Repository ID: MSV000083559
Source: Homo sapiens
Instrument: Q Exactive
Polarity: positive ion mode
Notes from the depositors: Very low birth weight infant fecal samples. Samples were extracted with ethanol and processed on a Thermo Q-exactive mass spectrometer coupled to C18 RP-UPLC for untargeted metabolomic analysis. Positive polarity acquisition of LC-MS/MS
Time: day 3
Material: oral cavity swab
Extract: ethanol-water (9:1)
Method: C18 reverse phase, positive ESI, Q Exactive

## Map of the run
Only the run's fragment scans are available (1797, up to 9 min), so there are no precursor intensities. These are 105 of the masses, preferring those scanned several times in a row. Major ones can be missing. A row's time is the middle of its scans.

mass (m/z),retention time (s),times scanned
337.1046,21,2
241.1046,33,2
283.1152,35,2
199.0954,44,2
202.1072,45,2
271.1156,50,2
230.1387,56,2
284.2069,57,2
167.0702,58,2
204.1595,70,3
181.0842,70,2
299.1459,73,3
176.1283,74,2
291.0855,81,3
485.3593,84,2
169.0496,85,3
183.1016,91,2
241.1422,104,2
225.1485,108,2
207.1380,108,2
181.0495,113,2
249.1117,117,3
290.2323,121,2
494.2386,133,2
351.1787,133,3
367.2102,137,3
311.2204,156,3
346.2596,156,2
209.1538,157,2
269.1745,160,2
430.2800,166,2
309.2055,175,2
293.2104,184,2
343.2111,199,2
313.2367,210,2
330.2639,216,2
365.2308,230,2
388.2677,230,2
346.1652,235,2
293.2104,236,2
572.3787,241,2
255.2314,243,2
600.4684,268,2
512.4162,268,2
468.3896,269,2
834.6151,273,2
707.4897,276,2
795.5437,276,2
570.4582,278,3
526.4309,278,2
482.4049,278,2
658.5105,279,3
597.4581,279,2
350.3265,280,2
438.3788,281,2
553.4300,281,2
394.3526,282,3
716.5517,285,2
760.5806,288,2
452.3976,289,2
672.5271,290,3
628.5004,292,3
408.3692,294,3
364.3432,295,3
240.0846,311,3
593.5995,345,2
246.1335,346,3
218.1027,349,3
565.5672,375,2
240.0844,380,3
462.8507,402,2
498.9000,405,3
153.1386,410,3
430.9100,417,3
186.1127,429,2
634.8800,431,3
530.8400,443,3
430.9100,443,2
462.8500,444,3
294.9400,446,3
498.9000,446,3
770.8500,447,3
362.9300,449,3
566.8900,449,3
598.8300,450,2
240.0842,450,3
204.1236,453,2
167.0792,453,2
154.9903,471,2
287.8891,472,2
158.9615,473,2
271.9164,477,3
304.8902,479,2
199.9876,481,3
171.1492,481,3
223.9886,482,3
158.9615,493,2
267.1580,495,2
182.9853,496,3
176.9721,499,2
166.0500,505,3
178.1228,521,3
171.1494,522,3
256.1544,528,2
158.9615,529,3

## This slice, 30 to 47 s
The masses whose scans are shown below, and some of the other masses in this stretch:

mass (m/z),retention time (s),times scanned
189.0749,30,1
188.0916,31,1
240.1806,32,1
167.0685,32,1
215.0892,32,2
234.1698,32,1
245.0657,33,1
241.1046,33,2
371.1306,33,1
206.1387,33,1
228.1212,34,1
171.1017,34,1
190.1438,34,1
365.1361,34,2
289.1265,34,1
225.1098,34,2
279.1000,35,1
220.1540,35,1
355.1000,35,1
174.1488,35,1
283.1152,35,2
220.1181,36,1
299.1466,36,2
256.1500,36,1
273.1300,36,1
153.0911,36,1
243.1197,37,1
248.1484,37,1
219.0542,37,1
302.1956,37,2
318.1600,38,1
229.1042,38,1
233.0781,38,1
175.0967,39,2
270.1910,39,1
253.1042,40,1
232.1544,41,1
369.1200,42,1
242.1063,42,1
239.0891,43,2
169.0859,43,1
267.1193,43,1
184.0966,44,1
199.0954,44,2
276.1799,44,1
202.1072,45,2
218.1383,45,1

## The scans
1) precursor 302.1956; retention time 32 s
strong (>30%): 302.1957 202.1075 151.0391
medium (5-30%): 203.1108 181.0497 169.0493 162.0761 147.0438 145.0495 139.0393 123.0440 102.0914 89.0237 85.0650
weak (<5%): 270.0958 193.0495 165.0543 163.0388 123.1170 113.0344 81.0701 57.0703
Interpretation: Best ion formula, uncertain: C15H28NO5+.
Peak assignments: 57.0703 C4H9+; 85.0650 C5H9O+; 89.0237 C3H5O3+; 102.0914 C5H12NO+; 123.0440 C7H7O2+; 123.1170 C9H15+; 139.0393 C7H7O3+; 145.0495 C6H9O4+; 147.0438 C9H7O2+; 151.0391 C8H7O3+; 162.0761 C6H12NO4+; 165.0543 C9H9O3+; 202.1075 C9H16NO4+; 302.1957 C15H28NO5+ precursor
Possible structures for C15H27NO5 [M+H]+ (probability): 0.22 CC1(C)CC(O)CC(C)(C)N1CCOC(=O)CCC(=O)O; 0.08 CC1(C)CC(O)CC(C)(C)N1CCOC(=O)CCOC=O; 0.70 not listed

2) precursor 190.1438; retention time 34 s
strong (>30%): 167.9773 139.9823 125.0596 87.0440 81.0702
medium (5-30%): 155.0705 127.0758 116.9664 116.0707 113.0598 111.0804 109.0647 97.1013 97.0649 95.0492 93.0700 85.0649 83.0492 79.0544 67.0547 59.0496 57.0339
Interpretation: C9H20NO3+; most likely C9H16O3 as [M+NH4]+. No structure assigned.
Peak assignments: 57.0339 C3H5O+; 59.0496 C3H7O+; 67.0547 C5H7+; 79.0544 C6H7+; 81.0702 C6H9+; 83.0492 C5H7O+; 85.0649 C5H9O+; 87.0440 C4H7O2+; 93.0700 C7H9+; 95.0492 C6H7O+; 97.0649 C6H9O+; 97.1013 C7H13+; 109.0647 C7H9O+; 111.0804 C7H11O+; 113.0598 C6H9O2+; 127.0758 C7H11O2+

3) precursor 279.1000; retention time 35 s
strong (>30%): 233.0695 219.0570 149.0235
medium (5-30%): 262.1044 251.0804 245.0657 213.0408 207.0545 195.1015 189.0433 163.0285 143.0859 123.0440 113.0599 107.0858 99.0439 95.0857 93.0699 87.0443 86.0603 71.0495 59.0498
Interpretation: By mass alone: 143.0859 C11H11+, 113.0599 C6H9O2+, 107.0858 C8H11+, 95.0857 C7H11+, 93.0699 C7H9+, 87.0443 C4H7O2+, 86.0603 C4H8NO+, 71.0495 C4H7O+, 59.0498 C3H7O+. No confident formula. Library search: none.

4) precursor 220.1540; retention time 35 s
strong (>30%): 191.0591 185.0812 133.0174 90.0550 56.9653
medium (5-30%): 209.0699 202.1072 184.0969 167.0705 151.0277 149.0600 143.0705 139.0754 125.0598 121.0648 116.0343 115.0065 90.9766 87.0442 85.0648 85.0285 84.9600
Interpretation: The ion is C10H22NO4+. This scan alone may not settle the call. Some main peaks are unassigned, so the spectrum may be mixed.

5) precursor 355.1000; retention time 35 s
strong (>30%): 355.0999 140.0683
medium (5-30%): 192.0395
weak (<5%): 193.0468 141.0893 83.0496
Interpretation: C14H20NaO9+; most likely C14H20O9 as [M+Na]+. No structure assigned. Some main peaks are unassigned, so the spectrum may be mixed.

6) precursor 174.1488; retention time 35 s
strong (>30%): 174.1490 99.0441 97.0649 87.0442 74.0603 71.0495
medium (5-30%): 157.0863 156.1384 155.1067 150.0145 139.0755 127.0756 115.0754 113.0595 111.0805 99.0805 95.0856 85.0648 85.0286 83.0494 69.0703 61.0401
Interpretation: The ion is C9H20NO2+.
Peak assignments: 69.0703 C5H9+; 71.0495 C4H7O+; 74.0603 C3H8NO+; 83.0494 C5H7O+; 85.0286 C4H5O2+; 85.0648 C5H9O+; 87.0442 C4H7O2+; 95.0856 C7H11+; 97.0649 C6H9O+; 99.0805 C6H11O+; 111.0805 C7H11O+; 115.0754 C6H11O2+; 156.1384 C9H18NO+; 174.1490 C9H20NO2+ precursor

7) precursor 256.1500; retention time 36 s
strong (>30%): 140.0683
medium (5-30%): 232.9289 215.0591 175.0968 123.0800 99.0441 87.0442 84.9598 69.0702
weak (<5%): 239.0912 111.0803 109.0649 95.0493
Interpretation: By mass alone: 69.0702 C5H9+. No confident formula. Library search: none.

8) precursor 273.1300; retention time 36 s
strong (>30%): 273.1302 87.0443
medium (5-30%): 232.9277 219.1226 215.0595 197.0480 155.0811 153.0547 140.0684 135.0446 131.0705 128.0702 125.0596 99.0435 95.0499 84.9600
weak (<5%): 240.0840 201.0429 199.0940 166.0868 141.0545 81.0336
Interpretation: C11H22NaO6+; most likely C11H22O6 as [M+Na]+. No structure assigned. This scan alone may not settle the call.
Peak assignments: 81.0336 C5H5O+; 87.0443 C4H7O2+; 95.0499 C6H7O+; 99.0435 C5H7O2+; 125.0596 C7H9O2+; 131.0705 C6H11O3+; 135.0446 C8H7O2+; 153.0547 C8H9O3+; 199.0940 C8H16NaO4+; 219.1226 C10H19O5+; 273.1302 C11H22NaO6+ precursor

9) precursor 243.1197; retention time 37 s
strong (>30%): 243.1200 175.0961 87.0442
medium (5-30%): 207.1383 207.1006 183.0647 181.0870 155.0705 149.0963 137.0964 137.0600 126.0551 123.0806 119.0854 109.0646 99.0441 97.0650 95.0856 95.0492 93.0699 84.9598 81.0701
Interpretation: By mass alone: 119.0854 C9H11+, 93.0699 C7H9+, 87.0442 C4H7O2+, 81.0701 C6H9+. No confident formula. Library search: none.

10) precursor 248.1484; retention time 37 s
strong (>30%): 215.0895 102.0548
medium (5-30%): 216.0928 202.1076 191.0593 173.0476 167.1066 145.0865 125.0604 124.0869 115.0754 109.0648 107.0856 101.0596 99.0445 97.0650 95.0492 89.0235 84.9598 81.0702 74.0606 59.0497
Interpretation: Best ion formula, uncertain: C11H22NO5+. This scan alone may not settle the call. Some main peaks are unassigned, so the spectrum may be mixed.

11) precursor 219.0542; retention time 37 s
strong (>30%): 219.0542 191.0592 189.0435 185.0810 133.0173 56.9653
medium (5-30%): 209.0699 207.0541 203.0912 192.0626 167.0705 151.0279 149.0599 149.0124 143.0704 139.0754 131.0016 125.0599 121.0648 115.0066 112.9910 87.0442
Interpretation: Probably not a sample metabolite as such: calcium adduct ion, CaC7H15O5+. This scan alone may not settle the call.

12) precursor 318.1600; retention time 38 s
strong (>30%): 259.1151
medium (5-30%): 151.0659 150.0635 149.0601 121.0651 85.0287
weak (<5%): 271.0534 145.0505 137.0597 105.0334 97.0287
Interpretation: By mass alone: 121.0651 C8H9O+, 85.0287 C4H5O2+. No confident formula. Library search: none.

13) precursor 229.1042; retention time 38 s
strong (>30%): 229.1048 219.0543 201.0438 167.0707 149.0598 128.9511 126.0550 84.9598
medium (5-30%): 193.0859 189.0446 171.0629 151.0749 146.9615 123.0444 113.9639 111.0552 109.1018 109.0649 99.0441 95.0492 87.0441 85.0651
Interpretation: Best ion formula, uncertain: C9H18NaO5+.

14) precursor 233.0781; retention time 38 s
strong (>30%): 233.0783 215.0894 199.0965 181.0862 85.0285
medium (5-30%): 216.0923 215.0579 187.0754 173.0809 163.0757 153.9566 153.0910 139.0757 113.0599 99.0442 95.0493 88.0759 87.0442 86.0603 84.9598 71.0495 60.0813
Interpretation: Best ion formula, uncertain: C11H14NaO4+. The call may need more than this one scan.
Peak assignments: 71.0495 C4H7O+; 85.0285 C4H5O2+; 87.0442 C4H7O2+; 95.0493 C6H7O+; 99.0442 C5H7O2+; 113.0599 C6H9O2+; 139.0757 C8H11O2+; 153.0910 C9H13O2+; 163.0757 C10H11O2+; 173.0809 C8H13O4+; 181.0862 C10H13O3+; 233.0783 C11H14NaO4+ precursor

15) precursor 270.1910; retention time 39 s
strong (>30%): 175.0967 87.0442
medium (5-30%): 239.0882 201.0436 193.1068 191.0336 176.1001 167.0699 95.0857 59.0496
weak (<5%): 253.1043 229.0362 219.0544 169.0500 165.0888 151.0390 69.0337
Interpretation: Best ion formula, uncertain: C11H28NO6+.
Peak assignments: 59.0496 C3H7O+; 87.0442 C4H7O2+; 95.0857 C7H11+; 175.0967 C8H15O4+; 193.1068 C8H17O5+

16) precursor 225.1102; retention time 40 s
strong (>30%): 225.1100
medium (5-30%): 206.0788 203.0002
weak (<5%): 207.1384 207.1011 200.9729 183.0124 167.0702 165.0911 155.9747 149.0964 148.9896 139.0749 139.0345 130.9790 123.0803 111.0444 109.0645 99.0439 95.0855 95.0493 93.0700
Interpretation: C10H18NaO4+; most likely C10H18O4 as [M+Na]+. No structure assigned.

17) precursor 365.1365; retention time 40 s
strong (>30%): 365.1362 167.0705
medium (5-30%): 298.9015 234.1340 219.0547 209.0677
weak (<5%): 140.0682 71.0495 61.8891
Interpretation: Best ion formula, uncertain: C20H22NaO5+. Another ion of the same compound would help confirm this.
Peak assignments: 71.0495 C4H7O+; 167.0705 C9H11O3+; 365.1362 C20H22NaO5+ precursor

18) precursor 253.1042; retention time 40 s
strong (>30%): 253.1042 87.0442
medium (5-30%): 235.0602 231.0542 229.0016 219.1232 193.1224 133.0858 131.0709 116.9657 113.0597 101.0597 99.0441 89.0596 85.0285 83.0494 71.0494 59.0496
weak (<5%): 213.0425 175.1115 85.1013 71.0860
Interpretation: Best ion formula, uncertain: C11H18NaO5+. This scan alone may not settle the call.
Peak assignments: 59.0496 C3H7O+; 71.0494 C4H7O+; 71.0860 C5H11+; 83.0494 C5H7O+; 85.0285 C4H5O2+; 85.1013 C6H13+; 87.0442 C4H7O2+; 89.0596 C4H9O2+; 99.0441 C5H7O2+; 101.0597 C5H9O2+; 113.0597 C6H9O2+; 131.0709 C6H11O3+; 133.0858 C6H13O3+; 253.1042 C11H18NaO5+ precursor

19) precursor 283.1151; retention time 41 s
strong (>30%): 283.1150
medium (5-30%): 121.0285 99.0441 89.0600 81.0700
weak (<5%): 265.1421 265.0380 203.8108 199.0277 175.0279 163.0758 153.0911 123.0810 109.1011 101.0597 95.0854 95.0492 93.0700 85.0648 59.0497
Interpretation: Best ion formula, uncertain: C12H20NaO6+.
Peak assignments: 59.0497 C3H7O+; 81.0700 C6H9+; 85.0648 C5H9O+; 89.0600 C4H9O2+; 93.0700 C7H9+; 95.0492 C6H7O+; 95.0854 C7H11+; 99.0441 C5H7O2+; 101.0597 C5H9O2+; 109.1011 C8H13+; 121.0285 C7H5O2+; 123.0810 C8H11O+; 153.0911 C9H13O2+; 163.0758 C10H11O2+; 283.1150 C12H20NaO6+ precursor

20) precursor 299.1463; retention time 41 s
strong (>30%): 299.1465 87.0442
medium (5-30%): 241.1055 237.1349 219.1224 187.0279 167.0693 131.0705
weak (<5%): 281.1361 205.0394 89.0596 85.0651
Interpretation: Best ion formula, uncertain: C13H24NaO6+. This scan alone may not settle the call.
Peak assignments: 87.0442 C4H7O2+; 89.0596 C4H9O2+; 131.0705 C6H11O3+; 219.1224 C10H19O5+; 241.1055 C10H18NaO5+; 281.1361 C13H22NaO5+; 299.1465 C13H24NaO6+ precursor

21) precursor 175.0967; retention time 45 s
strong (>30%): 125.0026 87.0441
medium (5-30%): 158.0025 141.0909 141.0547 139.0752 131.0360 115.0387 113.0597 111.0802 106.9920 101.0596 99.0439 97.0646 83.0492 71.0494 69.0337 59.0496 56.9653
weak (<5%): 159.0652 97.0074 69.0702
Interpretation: C8H15O4+; most likely C8H14O4 as [M+H]+. No structure assigned.
Peak assignments: 59.0496 C3H7O+; 69.0337 C4H5O+; 69.0702 C5H9+; 71.0494 C4H7O+; 83.0492 C5H7O+; 87.0441 C4H7O2+; 97.0646 C6H9O+; 99.0439 C5H7O2+; 101.0596 C5H9O2+; 111.0802 C7H11O+; 113.0597 C6H9O2+; 115.0387 C5H7O3+; 139.0752 C8H11O2+; 141.0547 C7H9O3+; 159.0652 C7H11O4+

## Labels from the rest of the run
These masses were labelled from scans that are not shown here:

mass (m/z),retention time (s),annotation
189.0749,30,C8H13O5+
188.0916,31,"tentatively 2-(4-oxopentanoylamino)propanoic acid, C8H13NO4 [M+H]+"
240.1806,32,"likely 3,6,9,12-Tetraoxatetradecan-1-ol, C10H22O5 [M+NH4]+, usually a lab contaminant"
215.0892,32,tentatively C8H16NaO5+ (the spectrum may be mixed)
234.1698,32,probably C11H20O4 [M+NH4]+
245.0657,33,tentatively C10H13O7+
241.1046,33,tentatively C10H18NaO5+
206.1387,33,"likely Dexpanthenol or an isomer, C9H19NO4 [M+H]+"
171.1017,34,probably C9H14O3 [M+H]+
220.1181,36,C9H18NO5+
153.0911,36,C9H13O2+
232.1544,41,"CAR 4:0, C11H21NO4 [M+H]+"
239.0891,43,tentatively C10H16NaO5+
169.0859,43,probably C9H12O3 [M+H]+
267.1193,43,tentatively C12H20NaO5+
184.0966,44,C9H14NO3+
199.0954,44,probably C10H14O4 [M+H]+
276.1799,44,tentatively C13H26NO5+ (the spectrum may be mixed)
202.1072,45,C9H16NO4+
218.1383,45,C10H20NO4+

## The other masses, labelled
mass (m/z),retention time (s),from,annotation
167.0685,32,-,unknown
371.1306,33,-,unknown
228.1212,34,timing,probably [M+Na]+ of the molecule that gives 206.1387 (likely Dexpanthenol or an isomer)
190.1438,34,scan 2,probably C9H16O3 [M+NH4]+
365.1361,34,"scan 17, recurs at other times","tentatively C20H22NaO5+ (perhaps background, or a peak's tail)"
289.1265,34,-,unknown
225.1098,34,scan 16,probably C10H18O4 [M+Na]+
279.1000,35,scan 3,unknown
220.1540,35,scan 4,probably C10H22NO4+ (the spectrum may be mixed)
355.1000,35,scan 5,probably C14H20O9 [M+Na]+ (the spectrum may be mixed)
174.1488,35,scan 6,C9H20NO2+
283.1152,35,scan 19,tentatively C12H20NaO6+
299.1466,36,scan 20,tentatively C13H24NaO6+
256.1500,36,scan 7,unknown
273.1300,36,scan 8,probably C11H22O6 [M+Na]+
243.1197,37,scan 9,unknown
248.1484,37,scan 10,tentatively C11H22NO5+ (the spectrum may be mixed)
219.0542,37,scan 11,probably a calcium adduct ion
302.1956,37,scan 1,tentatively C15H28NO5+
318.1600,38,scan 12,unknown
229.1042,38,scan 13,tentatively C9H18NaO5+
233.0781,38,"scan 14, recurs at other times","tentatively C11H14NaO4+ (perhaps background, or a peak's tail)"
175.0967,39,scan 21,probably C8H14O4 [M+H]+
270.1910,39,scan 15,tentatively C11H28NO6+
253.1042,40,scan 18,tentatively C11H18NaO5+
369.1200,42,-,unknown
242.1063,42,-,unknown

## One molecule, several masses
- At 33 s, 2 masses probably come from one molecule, likely Dexpanthenol or an isomer (C9H19NO4): 206.1387 [M+H]+ and 228.1212 [M+Na]+.